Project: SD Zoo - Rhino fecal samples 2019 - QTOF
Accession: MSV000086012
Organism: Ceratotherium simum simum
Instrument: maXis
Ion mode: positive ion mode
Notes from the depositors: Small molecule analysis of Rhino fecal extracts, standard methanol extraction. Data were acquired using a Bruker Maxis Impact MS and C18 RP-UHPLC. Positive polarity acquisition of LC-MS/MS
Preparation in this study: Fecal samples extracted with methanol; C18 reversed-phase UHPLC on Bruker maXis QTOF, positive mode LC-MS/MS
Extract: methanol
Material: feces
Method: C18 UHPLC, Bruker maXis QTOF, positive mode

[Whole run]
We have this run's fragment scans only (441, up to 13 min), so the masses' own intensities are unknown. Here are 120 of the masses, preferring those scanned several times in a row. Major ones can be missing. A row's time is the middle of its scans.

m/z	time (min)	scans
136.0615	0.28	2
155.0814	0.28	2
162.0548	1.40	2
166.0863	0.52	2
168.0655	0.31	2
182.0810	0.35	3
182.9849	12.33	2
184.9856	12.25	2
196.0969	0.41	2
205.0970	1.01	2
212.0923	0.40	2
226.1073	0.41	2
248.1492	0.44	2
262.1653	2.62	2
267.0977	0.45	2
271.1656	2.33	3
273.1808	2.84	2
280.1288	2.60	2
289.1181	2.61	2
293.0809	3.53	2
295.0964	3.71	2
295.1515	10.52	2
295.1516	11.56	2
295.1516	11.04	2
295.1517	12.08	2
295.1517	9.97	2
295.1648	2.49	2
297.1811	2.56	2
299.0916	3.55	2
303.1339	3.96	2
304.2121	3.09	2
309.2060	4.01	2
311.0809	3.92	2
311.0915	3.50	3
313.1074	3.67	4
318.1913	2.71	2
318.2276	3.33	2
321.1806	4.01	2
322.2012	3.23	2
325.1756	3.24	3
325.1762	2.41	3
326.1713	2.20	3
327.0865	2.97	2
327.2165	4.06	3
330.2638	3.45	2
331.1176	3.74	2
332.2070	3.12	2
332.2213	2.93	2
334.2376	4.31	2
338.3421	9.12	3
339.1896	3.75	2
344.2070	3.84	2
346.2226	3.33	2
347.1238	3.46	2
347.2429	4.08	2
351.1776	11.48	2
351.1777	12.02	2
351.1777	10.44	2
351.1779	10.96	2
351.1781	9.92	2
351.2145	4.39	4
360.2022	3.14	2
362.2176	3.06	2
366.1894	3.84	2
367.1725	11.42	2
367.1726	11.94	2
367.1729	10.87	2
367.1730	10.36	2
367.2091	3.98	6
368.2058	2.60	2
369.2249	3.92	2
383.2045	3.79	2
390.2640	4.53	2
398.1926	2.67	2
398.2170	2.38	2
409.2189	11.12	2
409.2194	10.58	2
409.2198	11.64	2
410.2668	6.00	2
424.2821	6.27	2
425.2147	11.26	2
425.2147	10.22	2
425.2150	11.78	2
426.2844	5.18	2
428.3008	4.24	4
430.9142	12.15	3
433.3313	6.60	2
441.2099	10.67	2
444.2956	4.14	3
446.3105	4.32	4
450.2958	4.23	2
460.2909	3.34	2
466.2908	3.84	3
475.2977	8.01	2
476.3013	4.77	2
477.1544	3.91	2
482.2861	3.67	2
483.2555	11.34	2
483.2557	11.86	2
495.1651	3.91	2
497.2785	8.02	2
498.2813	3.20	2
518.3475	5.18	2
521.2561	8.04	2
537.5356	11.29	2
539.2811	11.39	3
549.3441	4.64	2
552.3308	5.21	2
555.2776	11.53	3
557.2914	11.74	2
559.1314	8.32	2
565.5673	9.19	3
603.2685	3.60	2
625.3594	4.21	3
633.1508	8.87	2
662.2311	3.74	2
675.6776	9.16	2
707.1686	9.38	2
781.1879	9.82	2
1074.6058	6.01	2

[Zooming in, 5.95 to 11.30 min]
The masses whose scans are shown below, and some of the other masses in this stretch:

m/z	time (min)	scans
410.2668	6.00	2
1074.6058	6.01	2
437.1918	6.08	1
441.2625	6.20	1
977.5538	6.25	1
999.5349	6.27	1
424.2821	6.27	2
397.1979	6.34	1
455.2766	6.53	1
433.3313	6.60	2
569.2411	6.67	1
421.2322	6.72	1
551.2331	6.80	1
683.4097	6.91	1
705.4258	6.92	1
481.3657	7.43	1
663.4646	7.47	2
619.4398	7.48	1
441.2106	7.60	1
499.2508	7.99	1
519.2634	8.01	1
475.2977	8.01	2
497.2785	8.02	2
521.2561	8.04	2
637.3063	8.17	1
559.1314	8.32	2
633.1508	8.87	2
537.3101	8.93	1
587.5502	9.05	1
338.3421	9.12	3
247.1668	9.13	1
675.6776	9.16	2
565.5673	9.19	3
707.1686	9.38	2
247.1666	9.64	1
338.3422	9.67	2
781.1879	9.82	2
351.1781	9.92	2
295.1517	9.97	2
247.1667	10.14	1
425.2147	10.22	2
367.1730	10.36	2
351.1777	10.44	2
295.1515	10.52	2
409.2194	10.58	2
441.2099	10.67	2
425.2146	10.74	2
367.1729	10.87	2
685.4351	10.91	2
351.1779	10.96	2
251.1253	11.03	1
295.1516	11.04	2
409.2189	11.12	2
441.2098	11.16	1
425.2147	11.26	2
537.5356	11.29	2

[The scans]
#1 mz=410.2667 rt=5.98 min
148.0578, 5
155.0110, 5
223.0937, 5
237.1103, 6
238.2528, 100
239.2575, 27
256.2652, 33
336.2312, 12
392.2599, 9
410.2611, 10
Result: Probably LPE O-14:1, C19H40NO6P, as [M+H]+. This scan alone may not settle the call. Estimated probability 0.88.
Annotated peaks:
155.0110 C3H8O5P+
238.2528 C16H32N+

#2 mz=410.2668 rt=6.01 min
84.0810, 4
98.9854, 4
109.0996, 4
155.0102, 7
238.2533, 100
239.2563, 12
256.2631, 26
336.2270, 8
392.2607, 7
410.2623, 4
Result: [M+H]+ of LPE O-14:1, C19H40NO6P. Estimated probability 0.92.
Annotated peaks:
155.0102 C3H8O5P+
238.2533 C16H32N+
256.2631 C16H34NO+
410.2623 C19H41NO6P+ precursor

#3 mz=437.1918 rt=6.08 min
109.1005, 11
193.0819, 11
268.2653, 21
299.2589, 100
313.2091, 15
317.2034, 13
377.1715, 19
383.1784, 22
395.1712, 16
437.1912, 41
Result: Losses from the precursor: C2H4O2 to 377.1715. Fragments with one fitting formula: 109.1005 C8H13+.

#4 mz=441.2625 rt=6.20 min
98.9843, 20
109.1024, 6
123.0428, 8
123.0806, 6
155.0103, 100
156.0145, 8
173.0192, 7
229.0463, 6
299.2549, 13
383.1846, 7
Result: Tentatively the lipid LPG O-14:1 (C20H41O8P, [M+H]+). This scan alone may not settle the call. Estimated probability 0.56.
Annotated peaks:
98.9843 H4O4P+
123.0806 C8H11O+
155.0103 C3H8O5P+
229.0463 C6H14O7P+

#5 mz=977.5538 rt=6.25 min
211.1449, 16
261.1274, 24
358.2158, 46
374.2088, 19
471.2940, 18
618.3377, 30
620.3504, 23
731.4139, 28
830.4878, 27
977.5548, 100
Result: Tentatively Cyclolinopeptide E, CCC(C)C1NC(=O)C(Cc2ccccc2)NC(=O)C(C(C)CC)NC(=O)C2CCCN2C(=O)C(Cc2ccccc2)NC(=O)C(C(C)C)NC(=O)C(C(C)CC)NC(=O)C(CC[S+](C)[O-])NC1=O or a related isomer (C51H76N8O9S, [M+H]+). Estimated probability 0.52. Class: Carboxylic acids and derivatives.

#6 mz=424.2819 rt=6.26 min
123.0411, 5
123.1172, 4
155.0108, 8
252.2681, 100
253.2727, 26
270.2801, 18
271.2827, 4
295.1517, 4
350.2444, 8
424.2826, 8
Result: Tentative composition C20H43NO6P+. This scan alone may not settle the call. Estimated probability 0.78.
Annotated peaks:
155.0108 C3H8O5P+
252.2681 C17H34N+
270.2801 C17H36NO+
350.2444 C17H37NO4P+ loss of C3H6O2
424.2826 C20H43NO6P+ precursor

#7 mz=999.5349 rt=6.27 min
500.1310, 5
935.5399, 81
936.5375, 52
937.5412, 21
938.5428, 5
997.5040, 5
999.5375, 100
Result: Elutes with scan 5, and the two masses fit one molecule, C51H76N8O9S, as [M+H]+ there and [M+Na]+ here. That would make the ion C51H76N8NaO9S+.

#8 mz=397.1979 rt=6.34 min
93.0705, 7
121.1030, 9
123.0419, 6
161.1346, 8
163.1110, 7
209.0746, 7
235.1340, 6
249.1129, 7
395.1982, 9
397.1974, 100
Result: Tentative composition C22H30NaO5+. This scan alone may not settle the call.

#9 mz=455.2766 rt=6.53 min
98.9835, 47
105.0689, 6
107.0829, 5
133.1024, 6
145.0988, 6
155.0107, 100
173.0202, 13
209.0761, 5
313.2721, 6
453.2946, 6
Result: Tentative composition C21H44O8P+. Estimated probability 0.73. Class: Glycerophospholipids. This scan alone may not settle the call.
Annotated peaks:
98.9835 H4O4P+
105.0689 C8H9+
155.0107 C3H8O5P+
173.0202 C3H10O6P+

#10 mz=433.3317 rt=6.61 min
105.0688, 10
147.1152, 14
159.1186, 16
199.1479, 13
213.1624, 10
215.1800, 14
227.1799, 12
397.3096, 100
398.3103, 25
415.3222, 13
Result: [M+H-H2O]+ of C27H46O5; probably trihydroxycholestanoic acid, CC(CCCC(C)C1CCC2C3C(O)CC4CC(O)CCC4(C)C3CC(O)C12C)C(=O)O or a near isomer. Estimated probability 0.82. Class: Steroids and steroid derivatives.
Possible structures (probability):
trihydroxycholestanoic acid, CC(CCCC(C)C1CCC2C3C(O)CC4CC(O)CCC4(C)C3CC(O)C12C)C(=O)O as [M+H-H2O]+ 0.13
3beta,7alpha-Dihydroxy-5-cholestenoate, CC(CCCC(C)C1CCC2C3C(O)C=C4CC(O)CCC4(C)C3CCC12C)C(=O)O as [M+H]+ 0.04
3beta,4beta-dihydroxycholest-5-en-26-oate, CC(CCCC(C)C1CCC2C3CC=C4C(O)C(O)CCC4(C)C3CCC12C)C(=O)O as [M+H]+ 0.04
something else 0.79
Annotated peaks:
105.0688 C8H9+
199.1479 C15H19+
215.1800 C16H23+
227.1799 C17H23+
397.3096 C27H41O2+ loss of 2 H2O
415.3222 C27H43O3+ loss of H2O

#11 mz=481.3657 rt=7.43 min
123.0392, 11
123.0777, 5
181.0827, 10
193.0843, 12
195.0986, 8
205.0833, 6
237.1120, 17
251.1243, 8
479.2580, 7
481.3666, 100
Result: Tentative composition C30H50NaO3+. This ion alone may not settle the call.

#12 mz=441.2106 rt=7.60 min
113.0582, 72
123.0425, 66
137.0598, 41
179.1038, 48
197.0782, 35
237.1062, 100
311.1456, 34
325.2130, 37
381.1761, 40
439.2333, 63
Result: Tentative composition C20H34NaO9+. This scan alone may not settle the call.

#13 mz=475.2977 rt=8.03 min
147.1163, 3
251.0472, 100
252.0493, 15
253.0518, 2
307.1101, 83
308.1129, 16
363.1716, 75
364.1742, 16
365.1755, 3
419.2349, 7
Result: Ion C28H44O4P+, likely [M+H]+ of C28H43O4P; structure open. Estimated probability 0.90. Class: Organic phosphoric acids and derivatives.
Annotated peaks:
251.0472 C12H12O4P+
307.1101 C16H20O4P+
363.1716 C20H28O4P+
419.2349 C24H36O4P+ loss of C4H8

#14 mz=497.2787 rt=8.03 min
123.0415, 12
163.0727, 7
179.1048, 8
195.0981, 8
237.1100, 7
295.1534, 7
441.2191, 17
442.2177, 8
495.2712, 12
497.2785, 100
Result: Comes out with scan 13, and the two masses fit one molecule, C28H43O4P, as [M+H]+ there and [M+Na]+ here. Going by this scan only: Tentative composition C24H41N4O5S+. This scan alone may not settle the call. Estimated probability 0.70.
Annotated peaks:
179.1048 C9H13N3O+•
195.0981 C6H15N2O5+
237.1100 C11H15N3O3+•
295.1534 C16H23O5+

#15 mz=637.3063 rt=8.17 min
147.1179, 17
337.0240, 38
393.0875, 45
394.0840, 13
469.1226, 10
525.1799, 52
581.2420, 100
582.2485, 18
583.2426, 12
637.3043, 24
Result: Tentative composition C33H51O8P2+. Estimated probability 0.58.
Possible structures for C33H50O8P2 [M+H]+ (probability):
CC(C)(C)c1ccc(OP2(=O)OCC3(CO2)COP(=O)(Oc2ccc(C(C)(C)C)cc2C(C)(C)C)OC3)c(C(C)(C)C)c1 0.47
something else 0.53
Annotated peaks:
337.0240 C11H15O8P2+
393.0875 C15H23O8P2+
525.1799 C25H35O8P2+
581.2420 C29H43O8P2+ loss of C4H8
582.2485 C29H44O8P2+•
637.3043 C33H51O8P2+ precursor

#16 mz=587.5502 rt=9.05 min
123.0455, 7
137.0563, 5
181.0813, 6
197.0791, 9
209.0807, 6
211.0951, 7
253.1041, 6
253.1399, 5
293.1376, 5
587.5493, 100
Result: Tentative composition C36H72N2NaO2+. This ion alone may not settle the call.

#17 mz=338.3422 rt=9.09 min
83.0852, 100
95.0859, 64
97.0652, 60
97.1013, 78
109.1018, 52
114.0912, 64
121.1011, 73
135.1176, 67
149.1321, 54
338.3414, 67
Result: The ion is C22H44NO+. Estimated probability 1.00. Class: Fatty Acyls.
Annotated peaks:
83.0852 C6H11+
95.0859 C7H11+
97.0652 C6H9O+
97.1013 C7H13+
109.1018 C8H13+
114.0912 C6H12NO+
121.1011 C9H13+
135.1176 C10H15+
149.1321 C11H17+
338.3414 C22H44NO+ precursor

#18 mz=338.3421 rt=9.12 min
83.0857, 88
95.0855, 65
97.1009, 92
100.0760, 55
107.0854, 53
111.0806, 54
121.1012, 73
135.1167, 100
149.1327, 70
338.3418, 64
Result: The ion is C22H44NO+. Estimated probability 1.00. Class: Fatty Acyls.
Annotated peaks:
83.0857 C6H11+
95.0855 C7H11+
97.1009 C7H13+
100.0760 C5H10NO+
107.0854 C8H11+
111.0806 C7H11O+
121.1012 C9H13+
135.1167 C10H15+
149.1327 C11H17+
338.3418 C22H44NO+ precursor

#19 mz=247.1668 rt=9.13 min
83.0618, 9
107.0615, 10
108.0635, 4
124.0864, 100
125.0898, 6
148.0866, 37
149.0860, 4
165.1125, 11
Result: Tentative composition C12H19N6+. Estimated probability 0.74.
Annotated peaks:
124.0864 C6H10N3+
148.0866 C8H10N3+ loss of C4H9N3
165.1125 C8H13N4+ loss of C4H6N2

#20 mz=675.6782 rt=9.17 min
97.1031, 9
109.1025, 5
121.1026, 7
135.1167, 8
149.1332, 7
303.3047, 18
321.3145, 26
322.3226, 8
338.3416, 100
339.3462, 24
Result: The ion is C44H87N2O2+. Estimated probability 0.99. Class: Fatty Acyls.
Annotated peaks:
135.1167 C10H15+
149.1332 C11H17+
303.3047 C22H39+
321.3145 C22H41O+
338.3416 C22H44NO+

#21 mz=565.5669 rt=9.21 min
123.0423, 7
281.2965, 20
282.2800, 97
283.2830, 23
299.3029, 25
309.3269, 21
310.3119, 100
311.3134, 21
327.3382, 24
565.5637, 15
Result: The ion is C36H73N2O2+. This scan alone may not settle the call.

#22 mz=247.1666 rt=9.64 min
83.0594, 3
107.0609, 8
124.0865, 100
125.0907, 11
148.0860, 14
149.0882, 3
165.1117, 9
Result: Tentative composition C12H19N6+. The call may need more than this one scan. Estimated probability 0.76.
Annotated peaks:
107.0609 C6H7N2+
124.0865 C6H10N3+
148.0860 C8H10N3+ loss of C4H9N3

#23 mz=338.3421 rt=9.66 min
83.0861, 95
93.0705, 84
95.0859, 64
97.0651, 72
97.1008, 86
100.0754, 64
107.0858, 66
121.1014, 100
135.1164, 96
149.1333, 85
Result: Ion C22H44NO+, likely [M+H]+ of C22H43NO; structure open. Estimated probability 0.96. Class: Fatty Acyls.
Annotated peaks:
83.0861 C6H11+
93.0705 C7H9+
95.0859 C7H11+
97.0651 C6H9O+
97.1008 C7H13+
100.0754 C5H10NO+
107.0858 C8H11+
121.1014 C9H13+
135.1164 C10H15+
149.1333 C11H17+

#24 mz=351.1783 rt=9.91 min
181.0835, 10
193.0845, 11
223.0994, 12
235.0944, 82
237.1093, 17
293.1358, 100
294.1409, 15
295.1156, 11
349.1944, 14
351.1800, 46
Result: Ion C17H28NaO6+, likely [M+Na]+ of C17H28O6; structure open. Estimated probability 0.84.
Annotated peaks:
181.0835 C8H14NaO3+
235.0944 C11H16NaO4+
237.1093 C11H18NaO4+
293.1358 C14H22NaO5+ loss of C3H6O
295.1156 C13H20NaO6+ loss of C4H8
351.1800 C17H28NaO6+ precursor

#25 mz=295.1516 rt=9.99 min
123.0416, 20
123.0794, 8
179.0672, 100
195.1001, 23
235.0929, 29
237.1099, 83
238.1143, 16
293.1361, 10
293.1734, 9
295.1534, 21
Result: Tentative composition C14H24NaO5+. Estimated probability 0.80.
Possible structures for C14H24O5 [M+Na]+ (probability):
1,2-bis[(4S)-2,2-dimethyl-1,3-dioxolan-4-yl]but-3-en-2-ol, C=CC(O)(CC1COC(C)(C)O1)C1COC(C)(C)O1 0.16
something else 0.84
Annotated peaks:
123.0416 C5H8NaO2+
123.0794 C8H11O+
179.0672 C8H12NaO3+
237.1099 C11H18NaO4+ loss of C3H6O
295.1534 C14H24NaO5+ precursor

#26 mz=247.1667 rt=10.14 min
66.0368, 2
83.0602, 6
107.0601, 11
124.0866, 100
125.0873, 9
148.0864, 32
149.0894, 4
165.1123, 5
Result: Tentative composition C12H19N6+. Estimated probability 0.74.
Annotated peaks:
83.0602 C4H7N2+
107.0601 C6H7N2+
124.0866 C6H10N3+
148.0864 C8H10N3+ loss of C4H9N3

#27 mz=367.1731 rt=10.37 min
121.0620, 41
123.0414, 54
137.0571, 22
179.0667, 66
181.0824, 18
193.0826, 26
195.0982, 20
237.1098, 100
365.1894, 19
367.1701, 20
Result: Ion C17H28NaO7+, likely [M+Na]+ of C17H28O7; structure open. This scan alone may not settle the call. Estimated probability 0.79.
Annotated peaks:
121.0620 C6H10NaO+
123.0414 C5H8NaO2+
137.0571 C6H10NaO2+
193.0826 C9H14NaO3+
195.0982 C9H16NaO3+
237.1098 C11H18NaO4+
367.1701 C17H28NaO7+ precursor

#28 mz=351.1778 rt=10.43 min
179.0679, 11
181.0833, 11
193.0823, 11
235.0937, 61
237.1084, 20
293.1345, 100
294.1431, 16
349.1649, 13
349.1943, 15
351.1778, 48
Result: Ion C17H28NaO6+, likely [M+Na]+ of C17H28O6; structure open.

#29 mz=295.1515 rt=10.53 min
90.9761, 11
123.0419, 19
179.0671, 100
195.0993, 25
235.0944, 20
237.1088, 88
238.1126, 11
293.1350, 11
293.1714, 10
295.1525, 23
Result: Tentative composition C14H24NaO5+. Estimated probability 0.80.
Possible structures for C14H24O5 [M+Na]+ (probability):
1,2-bis[(4S)-2,2-dimethyl-1,3-dioxolan-4-yl]but-3-en-2-ol, C=CC(O)(CC1COC(C)(C)O1)C1COC(C)(C)O1 0.16
something else 0.84
Annotated peaks:
123.0419 C5H8NaO2+
179.0671 C8H12NaO3+
195.0993 C9H16NaO3+
235.0944 C11H16NaO4+ loss of C3H8O
237.1088 C11H18NaO4+ loss of C3H6O
295.1525 C14H24NaO5+ precursor

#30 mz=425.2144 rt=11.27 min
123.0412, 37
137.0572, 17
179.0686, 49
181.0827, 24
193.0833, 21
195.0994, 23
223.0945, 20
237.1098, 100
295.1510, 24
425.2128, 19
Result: Ion C20H34NaO8+, likely [M+Na]+ of C20H34O8; structure open. Estimated probability 0.90.
Annotated peaks:
123.0412 C5H8NaO2+
137.0572 C6H10NaO2+
179.0686 C8H12NaO3+
181.0827 C8H14NaO3+
193.0833 C9H14NaO3+
195.0994 C9H16NaO3+
223.0945 C10H16NaO4+
237.1098 C11H18NaO4+
295.1510 C14H24NaO5+
425.2128 C20H34NaO8+ precursor

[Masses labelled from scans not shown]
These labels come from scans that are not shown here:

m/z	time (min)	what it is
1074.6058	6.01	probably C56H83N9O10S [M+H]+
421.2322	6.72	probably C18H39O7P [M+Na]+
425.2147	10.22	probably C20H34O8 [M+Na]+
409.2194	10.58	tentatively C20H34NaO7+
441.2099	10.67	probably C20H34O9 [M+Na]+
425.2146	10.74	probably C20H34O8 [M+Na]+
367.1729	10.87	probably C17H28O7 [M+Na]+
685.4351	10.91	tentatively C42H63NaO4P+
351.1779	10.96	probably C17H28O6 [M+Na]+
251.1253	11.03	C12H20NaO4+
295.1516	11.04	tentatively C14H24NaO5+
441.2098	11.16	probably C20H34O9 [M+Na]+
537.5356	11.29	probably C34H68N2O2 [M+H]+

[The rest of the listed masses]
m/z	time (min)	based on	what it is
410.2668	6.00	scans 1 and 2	likely LPE O-14:1, C19H40NO6P [M+H]+
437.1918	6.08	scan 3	unlabelled
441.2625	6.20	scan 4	tentatively LPG O-14:1, C20H41O8P [M+H]+
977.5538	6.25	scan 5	tentatively Cyclolinopeptide E or an isomer, C51H76N8O9S [M+H]+
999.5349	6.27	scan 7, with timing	probably [M+Na]+ of the molecule that gives 977.5538 (tentatively Cyclolinopeptide E or an isomer)
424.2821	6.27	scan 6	tentatively C20H43NO6P+
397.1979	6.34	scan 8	tentatively C22H30NaO5+
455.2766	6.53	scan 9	tentatively C21H44O8P+
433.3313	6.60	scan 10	likely trihydroxycholestanoic acid or an isomer, C27H46O5 [M+H-H2O]+
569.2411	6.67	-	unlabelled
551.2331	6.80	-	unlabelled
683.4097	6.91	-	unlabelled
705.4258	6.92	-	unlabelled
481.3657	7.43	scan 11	tentatively C30H50NaO3+
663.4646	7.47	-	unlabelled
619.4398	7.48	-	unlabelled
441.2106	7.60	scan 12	tentatively C20H34NaO9+
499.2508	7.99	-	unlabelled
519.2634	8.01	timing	probably [M+2Na-H]+ of the molecule that gives 475.2977 (C28H43O4P)
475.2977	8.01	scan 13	probably C28H43O4P [M+H]+
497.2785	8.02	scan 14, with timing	tentatively C24H41N4O5S+, though it may just be [M+Na]+ of the molecule that gives 475.2977 (C28H43O4P)
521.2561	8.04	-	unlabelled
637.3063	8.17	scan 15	tentatively C33H51O8P2+
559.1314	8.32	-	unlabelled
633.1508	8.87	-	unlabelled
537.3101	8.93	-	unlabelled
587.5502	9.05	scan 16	tentatively C36H72N2NaO2+
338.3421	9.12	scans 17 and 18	C22H44NO+
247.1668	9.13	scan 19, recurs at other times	tentatively C12H19N6+ (perhaps background, or a peak's tail)
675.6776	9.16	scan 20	C44H87N2O2+
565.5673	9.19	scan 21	probably C36H73N2O2+
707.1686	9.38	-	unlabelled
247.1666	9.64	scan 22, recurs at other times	tentatively C12H19N6+ (perhaps background, or a peak's tail)
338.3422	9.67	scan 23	probably C22H43NO [M+H]+
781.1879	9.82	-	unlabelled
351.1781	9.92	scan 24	probably C17H28O6 [M+Na]+
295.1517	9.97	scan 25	tentatively C14H24NaO5+
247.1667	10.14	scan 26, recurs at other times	tentatively C12H19N6+ (perhaps background, or a peak's tail)
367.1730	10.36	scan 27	probably C17H28O7 [M+Na]+
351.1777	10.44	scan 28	probably C17H28O6 [M+Na]+
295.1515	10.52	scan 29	tentatively C14H24NaO5+
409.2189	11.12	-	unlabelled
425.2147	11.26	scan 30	probably C20H34O8 [M+Na]+

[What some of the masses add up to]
- At 6.25 min, 2 masses probably come from one molecule, tentatively Cyclolinopeptide E or an isomer (C51H76N8O9S): 977.5538 [M+H]+ and 999.5349 [M+Na]+.
- At 8.01 min, 2 masses probably come from one molecule, C28H43O4P: 475.2977 [M+H]+ and 519.2634 [M+2Na-H]+.